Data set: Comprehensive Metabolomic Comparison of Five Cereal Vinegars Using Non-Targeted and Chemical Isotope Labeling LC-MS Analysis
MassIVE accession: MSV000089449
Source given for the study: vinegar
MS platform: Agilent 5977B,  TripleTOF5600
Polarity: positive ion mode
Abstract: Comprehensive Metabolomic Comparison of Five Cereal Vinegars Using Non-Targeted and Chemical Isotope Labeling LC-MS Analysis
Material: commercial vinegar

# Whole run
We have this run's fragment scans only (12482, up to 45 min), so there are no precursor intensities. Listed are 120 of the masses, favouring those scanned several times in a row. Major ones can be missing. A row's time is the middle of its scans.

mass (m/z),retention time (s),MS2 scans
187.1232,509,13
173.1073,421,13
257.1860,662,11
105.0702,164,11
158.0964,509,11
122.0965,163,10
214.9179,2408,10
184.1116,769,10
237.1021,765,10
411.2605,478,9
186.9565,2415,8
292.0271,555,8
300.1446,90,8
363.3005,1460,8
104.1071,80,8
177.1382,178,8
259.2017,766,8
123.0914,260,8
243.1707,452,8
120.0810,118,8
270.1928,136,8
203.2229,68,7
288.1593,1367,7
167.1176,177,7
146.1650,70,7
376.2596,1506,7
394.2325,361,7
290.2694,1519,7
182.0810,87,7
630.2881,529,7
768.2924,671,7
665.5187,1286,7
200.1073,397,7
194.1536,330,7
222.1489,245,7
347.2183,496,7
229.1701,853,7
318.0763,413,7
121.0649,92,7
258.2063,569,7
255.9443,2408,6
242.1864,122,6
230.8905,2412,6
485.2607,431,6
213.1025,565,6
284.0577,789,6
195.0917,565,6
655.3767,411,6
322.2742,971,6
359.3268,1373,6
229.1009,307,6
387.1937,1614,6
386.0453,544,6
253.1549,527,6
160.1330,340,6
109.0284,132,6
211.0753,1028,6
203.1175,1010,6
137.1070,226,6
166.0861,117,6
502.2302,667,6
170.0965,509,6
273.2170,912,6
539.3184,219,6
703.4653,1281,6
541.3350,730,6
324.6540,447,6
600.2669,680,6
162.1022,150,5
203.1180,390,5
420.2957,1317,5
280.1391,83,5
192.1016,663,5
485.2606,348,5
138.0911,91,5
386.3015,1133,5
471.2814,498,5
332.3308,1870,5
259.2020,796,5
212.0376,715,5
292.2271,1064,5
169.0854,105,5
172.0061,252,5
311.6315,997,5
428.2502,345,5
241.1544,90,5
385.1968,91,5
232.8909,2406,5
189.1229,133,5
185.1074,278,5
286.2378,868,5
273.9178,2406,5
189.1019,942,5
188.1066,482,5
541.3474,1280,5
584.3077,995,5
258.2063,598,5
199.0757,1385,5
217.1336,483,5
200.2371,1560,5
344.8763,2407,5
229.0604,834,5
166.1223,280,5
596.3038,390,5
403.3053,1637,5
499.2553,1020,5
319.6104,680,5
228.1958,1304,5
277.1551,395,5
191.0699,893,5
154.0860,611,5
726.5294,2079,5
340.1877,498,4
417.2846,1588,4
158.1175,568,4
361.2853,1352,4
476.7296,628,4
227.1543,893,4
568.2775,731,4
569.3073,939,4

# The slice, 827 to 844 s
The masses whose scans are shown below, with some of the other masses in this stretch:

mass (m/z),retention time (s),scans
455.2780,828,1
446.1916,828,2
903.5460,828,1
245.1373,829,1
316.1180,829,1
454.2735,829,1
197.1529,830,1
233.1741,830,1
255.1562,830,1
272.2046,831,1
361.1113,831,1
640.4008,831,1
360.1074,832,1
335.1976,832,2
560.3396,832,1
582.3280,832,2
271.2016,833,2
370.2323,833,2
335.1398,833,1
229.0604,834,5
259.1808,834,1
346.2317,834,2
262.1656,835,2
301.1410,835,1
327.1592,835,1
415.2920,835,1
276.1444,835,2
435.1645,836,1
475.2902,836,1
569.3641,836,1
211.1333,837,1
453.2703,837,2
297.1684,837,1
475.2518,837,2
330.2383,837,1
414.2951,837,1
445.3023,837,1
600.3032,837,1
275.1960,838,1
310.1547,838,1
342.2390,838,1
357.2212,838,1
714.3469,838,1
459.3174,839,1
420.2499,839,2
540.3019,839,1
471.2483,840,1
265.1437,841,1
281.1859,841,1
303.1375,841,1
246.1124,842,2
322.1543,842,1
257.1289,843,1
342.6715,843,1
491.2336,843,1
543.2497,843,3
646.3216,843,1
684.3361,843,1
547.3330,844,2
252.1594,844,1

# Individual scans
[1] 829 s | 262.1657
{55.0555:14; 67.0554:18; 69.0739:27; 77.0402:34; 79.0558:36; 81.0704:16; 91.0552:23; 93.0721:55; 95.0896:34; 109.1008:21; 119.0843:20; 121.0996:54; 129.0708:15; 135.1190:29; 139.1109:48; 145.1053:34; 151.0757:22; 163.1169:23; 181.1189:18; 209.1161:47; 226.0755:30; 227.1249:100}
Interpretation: Best ion formula, uncertain: C12H24NO5+. This scan alone may not settle the call.

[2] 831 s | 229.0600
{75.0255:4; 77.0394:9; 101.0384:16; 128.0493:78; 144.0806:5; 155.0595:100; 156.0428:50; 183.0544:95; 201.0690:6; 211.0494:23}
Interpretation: Composition C12H9N2O3+; not identified further. Another ion of the same compound would help confirm this.

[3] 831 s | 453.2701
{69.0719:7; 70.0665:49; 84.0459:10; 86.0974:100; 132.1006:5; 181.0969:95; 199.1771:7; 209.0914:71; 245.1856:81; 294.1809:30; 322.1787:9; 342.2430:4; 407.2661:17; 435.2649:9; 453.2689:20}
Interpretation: Ion C22H37N4O6+, likely [M+H]+ of C22H36N4O6; structure open. Confidence 0.86.
Assigned peaks:
70.0665 = C4H8N+
86.0974 = C5H12N+
181.0969 = C9H13N2O2+
209.0914 = C10H13N2O3+
245.1856 = C12H25N2O3+
294.1809 = C15H24N3O3+ loss of C7H13NO3
407.2661 = C21H35N4O4+ loss of CH2O2
453.2689 = C22H37N4O6+ precursor

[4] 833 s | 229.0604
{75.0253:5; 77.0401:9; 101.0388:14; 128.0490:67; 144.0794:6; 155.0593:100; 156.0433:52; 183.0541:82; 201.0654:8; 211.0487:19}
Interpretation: Composition C12H9N2O3+; not identified further. Another ion of the same compound would help confirm this.

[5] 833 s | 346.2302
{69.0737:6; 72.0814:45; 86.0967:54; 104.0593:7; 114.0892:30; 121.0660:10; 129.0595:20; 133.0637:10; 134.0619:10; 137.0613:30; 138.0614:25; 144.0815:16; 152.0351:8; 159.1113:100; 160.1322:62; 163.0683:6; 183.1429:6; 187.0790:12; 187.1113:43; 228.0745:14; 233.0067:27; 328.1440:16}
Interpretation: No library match. No formula scored well. Fragments with one fitting formula: 144.0815 C10H10N+, 121.0660 C8H9O+, 86.0967 C5H12N+, 72.0814 C4H10N+.

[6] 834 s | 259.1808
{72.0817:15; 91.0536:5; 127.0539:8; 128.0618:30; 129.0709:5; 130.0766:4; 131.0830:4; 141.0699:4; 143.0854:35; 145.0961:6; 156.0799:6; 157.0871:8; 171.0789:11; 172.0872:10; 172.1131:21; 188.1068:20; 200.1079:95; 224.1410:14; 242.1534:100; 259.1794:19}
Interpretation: Composition C16H23N2O+; not identified further. Confidence 0.95.
Assigned peaks:
72.0817 = C4H10N+ loss of C12H13NO
91.0536 = C7H7+ loss of C9H16N2O
127.0539 = C10H7+ loss of C6H16N2O
128.0618 = C10H8+•
129.0709 = C10H9+ loss of C6H14N2O
141.0699 = C11H9+ loss of C5H14N2O
143.0854 = C11H11+ loss of C5H12N2O
172.1131 = C12H14N+ loss of C4H9NO
188.1068 = C12H14NO+ loss of C4H9N
200.1079 = C13H14NO+ loss of C3H9N
242.1534 = C16H20NO+ loss of NH3
259.1794 = C16H23N2O+ precursor

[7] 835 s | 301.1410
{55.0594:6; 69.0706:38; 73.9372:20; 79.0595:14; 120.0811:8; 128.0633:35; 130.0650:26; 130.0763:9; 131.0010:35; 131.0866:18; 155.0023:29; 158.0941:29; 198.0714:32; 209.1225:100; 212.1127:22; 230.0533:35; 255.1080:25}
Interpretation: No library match. No formula scored well. Fragments with one fitting formula: 131.0866 C10H11+, 130.0650 C9H8N+, 120.0811 C8H10N+, 69.0706 C5H9+.

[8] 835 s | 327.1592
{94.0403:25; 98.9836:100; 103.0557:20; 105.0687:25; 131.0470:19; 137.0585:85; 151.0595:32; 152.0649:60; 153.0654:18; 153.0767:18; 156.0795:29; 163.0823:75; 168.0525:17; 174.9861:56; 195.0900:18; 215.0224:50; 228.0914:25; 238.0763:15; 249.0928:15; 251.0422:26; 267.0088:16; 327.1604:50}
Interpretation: Composition C20H23O4+; not identified further. This scan alone may not settle the call.

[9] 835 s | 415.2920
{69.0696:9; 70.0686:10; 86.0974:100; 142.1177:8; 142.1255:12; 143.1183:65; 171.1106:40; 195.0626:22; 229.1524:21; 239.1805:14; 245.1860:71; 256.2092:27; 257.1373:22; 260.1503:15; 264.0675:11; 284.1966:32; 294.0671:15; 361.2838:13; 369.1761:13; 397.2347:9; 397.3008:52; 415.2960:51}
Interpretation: Best ion formula, uncertain: C20H39N4O5+. Confidence 0.59.
Assigned peaks:
69.0696 = C5H9+
86.0974 = C5H12N+
143.1183 = C7H15N2O+
239.1805 = C18H23+
245.1860 = C12H25N2O3+ loss of C8H14N2O2
260.1503 = C12H22NO5+ loss of C8H17N3
284.1966 = C14H26N3O3+ loss of C6H13NO2
415.2960 = C20H39N4O5+ precursor

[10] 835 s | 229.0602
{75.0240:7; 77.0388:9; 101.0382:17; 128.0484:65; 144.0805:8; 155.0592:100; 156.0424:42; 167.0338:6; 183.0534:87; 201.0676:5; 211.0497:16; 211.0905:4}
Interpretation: Composition C12H9N2O3+; not identified further. Another ion of the same compound would help confirm this.

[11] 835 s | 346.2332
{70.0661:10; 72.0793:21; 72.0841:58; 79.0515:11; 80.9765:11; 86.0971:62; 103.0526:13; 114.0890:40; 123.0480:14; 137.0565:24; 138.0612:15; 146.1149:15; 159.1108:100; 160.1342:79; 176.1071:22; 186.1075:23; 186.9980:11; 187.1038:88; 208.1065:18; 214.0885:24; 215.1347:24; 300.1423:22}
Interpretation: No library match. No formula scored well. Fragments with one fitting formula: 160.1342 C8H18NO2+, 86.0971 C5H12N+, 70.0661 C4H8N+.

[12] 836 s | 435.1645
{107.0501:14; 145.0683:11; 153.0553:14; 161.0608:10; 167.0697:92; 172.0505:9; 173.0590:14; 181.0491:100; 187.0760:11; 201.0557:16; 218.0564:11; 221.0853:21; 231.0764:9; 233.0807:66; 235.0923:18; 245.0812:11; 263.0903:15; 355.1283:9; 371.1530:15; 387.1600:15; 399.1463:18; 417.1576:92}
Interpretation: Ion C22H27O9+, likely [M+H]+ of C22H26O9; structure open. Confidence 0.95. Class: Furanoid lignans.
Structure candidates for C22H26O9 [M+H]+, most likely first:
0.45 Ciwujiatone, COc1cc(C(=O)C2COC(c3cc(OC)c(O)c(OC)c3)C2CO)cc(OC)c1O
0.03 COc1cc(C2OCC3C2COC3(O)c2cc(OC)c(O)c(OC)c2)cc(OC)c1O (in silico)
0.52 not listed
Assigned peaks:
107.0501 = C7H7O+
153.0553 = C8H9O3+
161.0608 = C10H9O2+
167.0697 = C9H11O3+
173.0590 = C11H9O2+
181.0491 = C9H9O4+
187.0760 = C12H11O2+
201.0557 = C12H9O3+
218.0564 = C12H10O4+•
233.0807 = C13H13O4+
245.0812 = C14H13O4+ loss of C8H14O5
263.0903 = C14H15O5+ loss of C8H12O4
399.1463 = C22H23O7+ loss of 2 H2O
417.1576 = C22H25O8+ loss of H2O

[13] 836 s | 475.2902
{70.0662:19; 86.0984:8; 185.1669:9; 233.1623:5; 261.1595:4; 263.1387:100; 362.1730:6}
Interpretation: Ion C25H39N4O5+, likely [M+H]+ of C25H38N4O5; structure open. Confidence 0.97.
Assigned peaks:
70.0662 = C4H8N+
233.1623 = C9H21N4O3+
261.1595 = C15H21N2O2+
263.1387 = C14H19N2O3+
362.1730 = C18H24N3O5+ loss of C7H15N

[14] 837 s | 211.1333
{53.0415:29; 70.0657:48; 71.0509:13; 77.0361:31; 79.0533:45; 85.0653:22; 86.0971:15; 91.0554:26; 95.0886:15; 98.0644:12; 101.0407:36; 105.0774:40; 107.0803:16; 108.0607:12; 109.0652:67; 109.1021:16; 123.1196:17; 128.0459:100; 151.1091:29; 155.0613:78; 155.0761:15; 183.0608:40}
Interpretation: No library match. No formula scored well. Fragments with one fitting formula: 109.1021 C8H13+, 91.0554 C7H7+, 86.0971 C5H12N+.

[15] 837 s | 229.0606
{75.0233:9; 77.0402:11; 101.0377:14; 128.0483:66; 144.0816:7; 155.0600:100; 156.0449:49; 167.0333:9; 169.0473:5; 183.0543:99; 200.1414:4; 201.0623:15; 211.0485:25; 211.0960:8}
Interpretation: Composition C12H9N2O3+; not identified further. Another ion of the same compound would help confirm this.

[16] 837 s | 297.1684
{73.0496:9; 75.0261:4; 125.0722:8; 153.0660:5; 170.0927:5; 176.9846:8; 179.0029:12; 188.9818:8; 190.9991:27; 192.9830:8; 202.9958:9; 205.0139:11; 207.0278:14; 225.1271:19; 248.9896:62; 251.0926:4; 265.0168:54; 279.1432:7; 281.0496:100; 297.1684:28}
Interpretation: Reads as siloxane background ion. Confidence 0.95.

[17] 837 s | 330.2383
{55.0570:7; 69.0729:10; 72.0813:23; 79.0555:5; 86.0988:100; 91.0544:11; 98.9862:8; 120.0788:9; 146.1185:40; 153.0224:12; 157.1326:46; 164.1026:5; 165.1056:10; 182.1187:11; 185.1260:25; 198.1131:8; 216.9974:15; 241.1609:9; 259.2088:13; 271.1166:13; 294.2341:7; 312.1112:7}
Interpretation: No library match. No formula scored well. Fragments with one fitting formula: 146.1185 C7H16NO2+, 91.0544 C7H7+, 79.0555 C6H7+, 72.0813 C4H10N+.

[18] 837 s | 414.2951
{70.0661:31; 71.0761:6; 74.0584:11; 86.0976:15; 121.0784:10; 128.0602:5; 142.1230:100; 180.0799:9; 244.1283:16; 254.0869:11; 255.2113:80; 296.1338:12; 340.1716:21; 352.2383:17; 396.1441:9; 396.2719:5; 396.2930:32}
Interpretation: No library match. No formula scored well. Fragments with one fitting formula: 86.0976 C5H12N+, 70.0661 C4H8N+.

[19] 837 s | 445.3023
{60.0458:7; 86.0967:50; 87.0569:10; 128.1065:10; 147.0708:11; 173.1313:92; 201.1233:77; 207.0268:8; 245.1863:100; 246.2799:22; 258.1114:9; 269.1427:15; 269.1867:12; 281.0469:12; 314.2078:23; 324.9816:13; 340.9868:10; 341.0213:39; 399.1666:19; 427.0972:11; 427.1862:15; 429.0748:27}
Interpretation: Best ion formula, uncertain: C21H41N4O6+.

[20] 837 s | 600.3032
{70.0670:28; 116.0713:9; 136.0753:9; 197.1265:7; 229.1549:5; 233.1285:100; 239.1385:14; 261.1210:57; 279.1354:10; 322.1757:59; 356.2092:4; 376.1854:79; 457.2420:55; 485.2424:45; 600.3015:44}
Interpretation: Ion C30H42N5O8+, likely [M+H]+ of C30H41N5O8; structure open. Confidence 0.90.
Assigned peaks:
116.0713 = C5H10NO2+
136.0753 = C8H10NO+
229.1549 = C11H21N2O3+
233.1285 = C13H17N2O2+
261.1210 = C9H17N4O5+
279.1354 = C14H19N2O4+
322.1757 = C16H24N3O4+
457.2420 = C21H35N3O8+•
485.2424 = C25H33N4O6+ loss of C5H9NO2
600.3015 = C30H42N5O8+ precursor

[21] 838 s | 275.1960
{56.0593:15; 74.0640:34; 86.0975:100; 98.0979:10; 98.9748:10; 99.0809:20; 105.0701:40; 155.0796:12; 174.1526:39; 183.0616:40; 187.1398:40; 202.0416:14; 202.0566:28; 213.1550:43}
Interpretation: Best ion formula, uncertain: C13H27N2O4+.

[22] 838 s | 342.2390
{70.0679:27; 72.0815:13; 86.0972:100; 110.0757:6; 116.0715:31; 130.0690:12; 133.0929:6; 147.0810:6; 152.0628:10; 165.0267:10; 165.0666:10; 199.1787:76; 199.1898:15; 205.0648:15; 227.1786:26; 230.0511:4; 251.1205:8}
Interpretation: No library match. No formula scored well. Fragments with one fitting formula: 116.0715 C5H10NO2+, 86.0972 C5H12N+, 72.0815 C4H10N+.

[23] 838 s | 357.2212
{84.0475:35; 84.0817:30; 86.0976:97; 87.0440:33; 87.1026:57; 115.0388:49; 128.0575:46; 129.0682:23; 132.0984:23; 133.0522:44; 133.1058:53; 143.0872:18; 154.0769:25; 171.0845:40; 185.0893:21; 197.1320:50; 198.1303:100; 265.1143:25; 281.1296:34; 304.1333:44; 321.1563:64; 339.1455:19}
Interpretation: Composition C17H30N3O5+; not identified further. What was isolated is the M+1 isotope of that ion.

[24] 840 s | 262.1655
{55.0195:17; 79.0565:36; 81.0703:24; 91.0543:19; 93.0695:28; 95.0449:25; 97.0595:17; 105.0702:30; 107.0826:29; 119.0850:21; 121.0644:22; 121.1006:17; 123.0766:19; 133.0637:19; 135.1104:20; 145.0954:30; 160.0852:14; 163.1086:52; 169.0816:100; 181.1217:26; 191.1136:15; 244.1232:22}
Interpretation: Best ion formula, uncertain: C12H24NO5+. Some main peaks are unassigned, so the spectrum may be mixed.

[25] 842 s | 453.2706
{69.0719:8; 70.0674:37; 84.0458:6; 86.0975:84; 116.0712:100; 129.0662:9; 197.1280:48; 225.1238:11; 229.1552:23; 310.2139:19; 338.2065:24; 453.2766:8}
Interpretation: Ion C22H37N4O6+, likely [M+H]+ of C22H36N4O6; structure open. Confidence 0.80.
Assigned peaks:
86.0975 = C5H12N+
116.0712 = C5H10NO2+
129.0662 = C5H9N2O2+
197.1280 = C10H17N2O2+
225.1238 = C11H17N2O3+
229.1552 = C11H21N2O3+
310.2139 = C16H28N3O3+ loss of C6H9NO3
338.2065 = C17H28N3O4+ loss of C5H9NO2
453.2766 = C22H37N4O6+ precursor

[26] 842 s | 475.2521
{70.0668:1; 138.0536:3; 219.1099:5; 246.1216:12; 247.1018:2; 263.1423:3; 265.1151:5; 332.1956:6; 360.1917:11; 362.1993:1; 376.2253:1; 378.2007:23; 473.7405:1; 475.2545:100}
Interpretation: Appears at about the same time as scan 3, and the two masses fit one molecule, C22H36N4O6, as [M+H]+ there and [M+Na]+ here. That would make the ion C22H36N4NaO6+.
Assigned peaks:
138.0536 = C5H9NNaO2+
246.1216 = C11H17N3NaO2+
247.1018 = C6H16N4NaO5+
362.1993 = C20H28NO5+ loss of C2H8N3NaO
376.2253 = C20H30N3O4+ loss of C2H6NNaO2
475.2545 = C22H36N4NaO6+ precursor

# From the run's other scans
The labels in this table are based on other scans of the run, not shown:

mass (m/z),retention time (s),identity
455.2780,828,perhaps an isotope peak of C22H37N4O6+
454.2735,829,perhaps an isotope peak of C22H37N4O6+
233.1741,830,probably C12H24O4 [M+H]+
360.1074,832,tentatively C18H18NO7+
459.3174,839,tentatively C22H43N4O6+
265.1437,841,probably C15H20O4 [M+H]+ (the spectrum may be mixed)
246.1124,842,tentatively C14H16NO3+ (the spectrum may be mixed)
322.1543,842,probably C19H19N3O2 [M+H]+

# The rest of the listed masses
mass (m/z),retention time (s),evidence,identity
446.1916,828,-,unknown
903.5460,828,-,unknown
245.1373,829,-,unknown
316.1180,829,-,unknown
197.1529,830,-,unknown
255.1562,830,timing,probably [M+Na]+ of the molecule that gives 233.1741 (C12H24O4)
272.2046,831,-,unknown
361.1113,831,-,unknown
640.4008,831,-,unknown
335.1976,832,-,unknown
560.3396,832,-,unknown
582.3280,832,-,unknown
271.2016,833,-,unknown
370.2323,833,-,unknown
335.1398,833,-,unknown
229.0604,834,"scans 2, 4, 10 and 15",probably C12H9N2O3+
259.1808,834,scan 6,C16H23N2O+
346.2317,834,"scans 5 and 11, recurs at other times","unknown (perhaps background, or a peak's tail)"
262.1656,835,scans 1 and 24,tentatively C12H24NO5+
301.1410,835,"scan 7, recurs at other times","unknown (perhaps background, or a peak's tail)"
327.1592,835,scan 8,probably C20H23O4+
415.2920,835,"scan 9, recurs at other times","tentatively C20H39N4O5+ (perhaps background, or a peak's tail)"
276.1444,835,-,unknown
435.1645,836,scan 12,probably C22H26O9 [M+H]+
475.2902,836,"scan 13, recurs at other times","probably C25H38N4O5 [M+H]+ (perhaps background, or a peak's tail)"
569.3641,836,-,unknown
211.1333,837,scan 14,unknown
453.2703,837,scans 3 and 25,probably C22H36N4O6 [M+H]+
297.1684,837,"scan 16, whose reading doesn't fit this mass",unknown
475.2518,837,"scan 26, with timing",probably [M+Na]+ of the molecule that gives 453.2703 (C22H36N4O6)
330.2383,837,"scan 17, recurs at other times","unknown (perhaps background, or a peak's tail)"
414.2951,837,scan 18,unknown
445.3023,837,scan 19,tentatively C21H41N4O6+
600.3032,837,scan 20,probably C30H41N5O8 [M+H]+
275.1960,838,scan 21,tentatively C13H27N2O4+
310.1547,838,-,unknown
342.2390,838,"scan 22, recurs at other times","unknown (perhaps background, or a peak's tail)"
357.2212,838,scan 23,perhaps an isotope peak of C17H30N3O5+
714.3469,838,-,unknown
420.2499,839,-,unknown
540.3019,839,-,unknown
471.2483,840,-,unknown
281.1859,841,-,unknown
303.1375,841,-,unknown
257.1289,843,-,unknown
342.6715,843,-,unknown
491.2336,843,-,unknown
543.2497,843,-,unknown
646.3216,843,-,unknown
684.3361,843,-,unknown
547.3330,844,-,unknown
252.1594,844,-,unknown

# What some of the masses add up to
- At 830 s, 2 masses probably come from one molecule, C12H24O4: 233.1741 [M+H]+ and 255.1562 [M+Na]+.
- At 837 s, 2 masses probably come from one molecule, C22H36N4O6: 453.2703 [M+H]+ and 475.2518 [M+Na]+.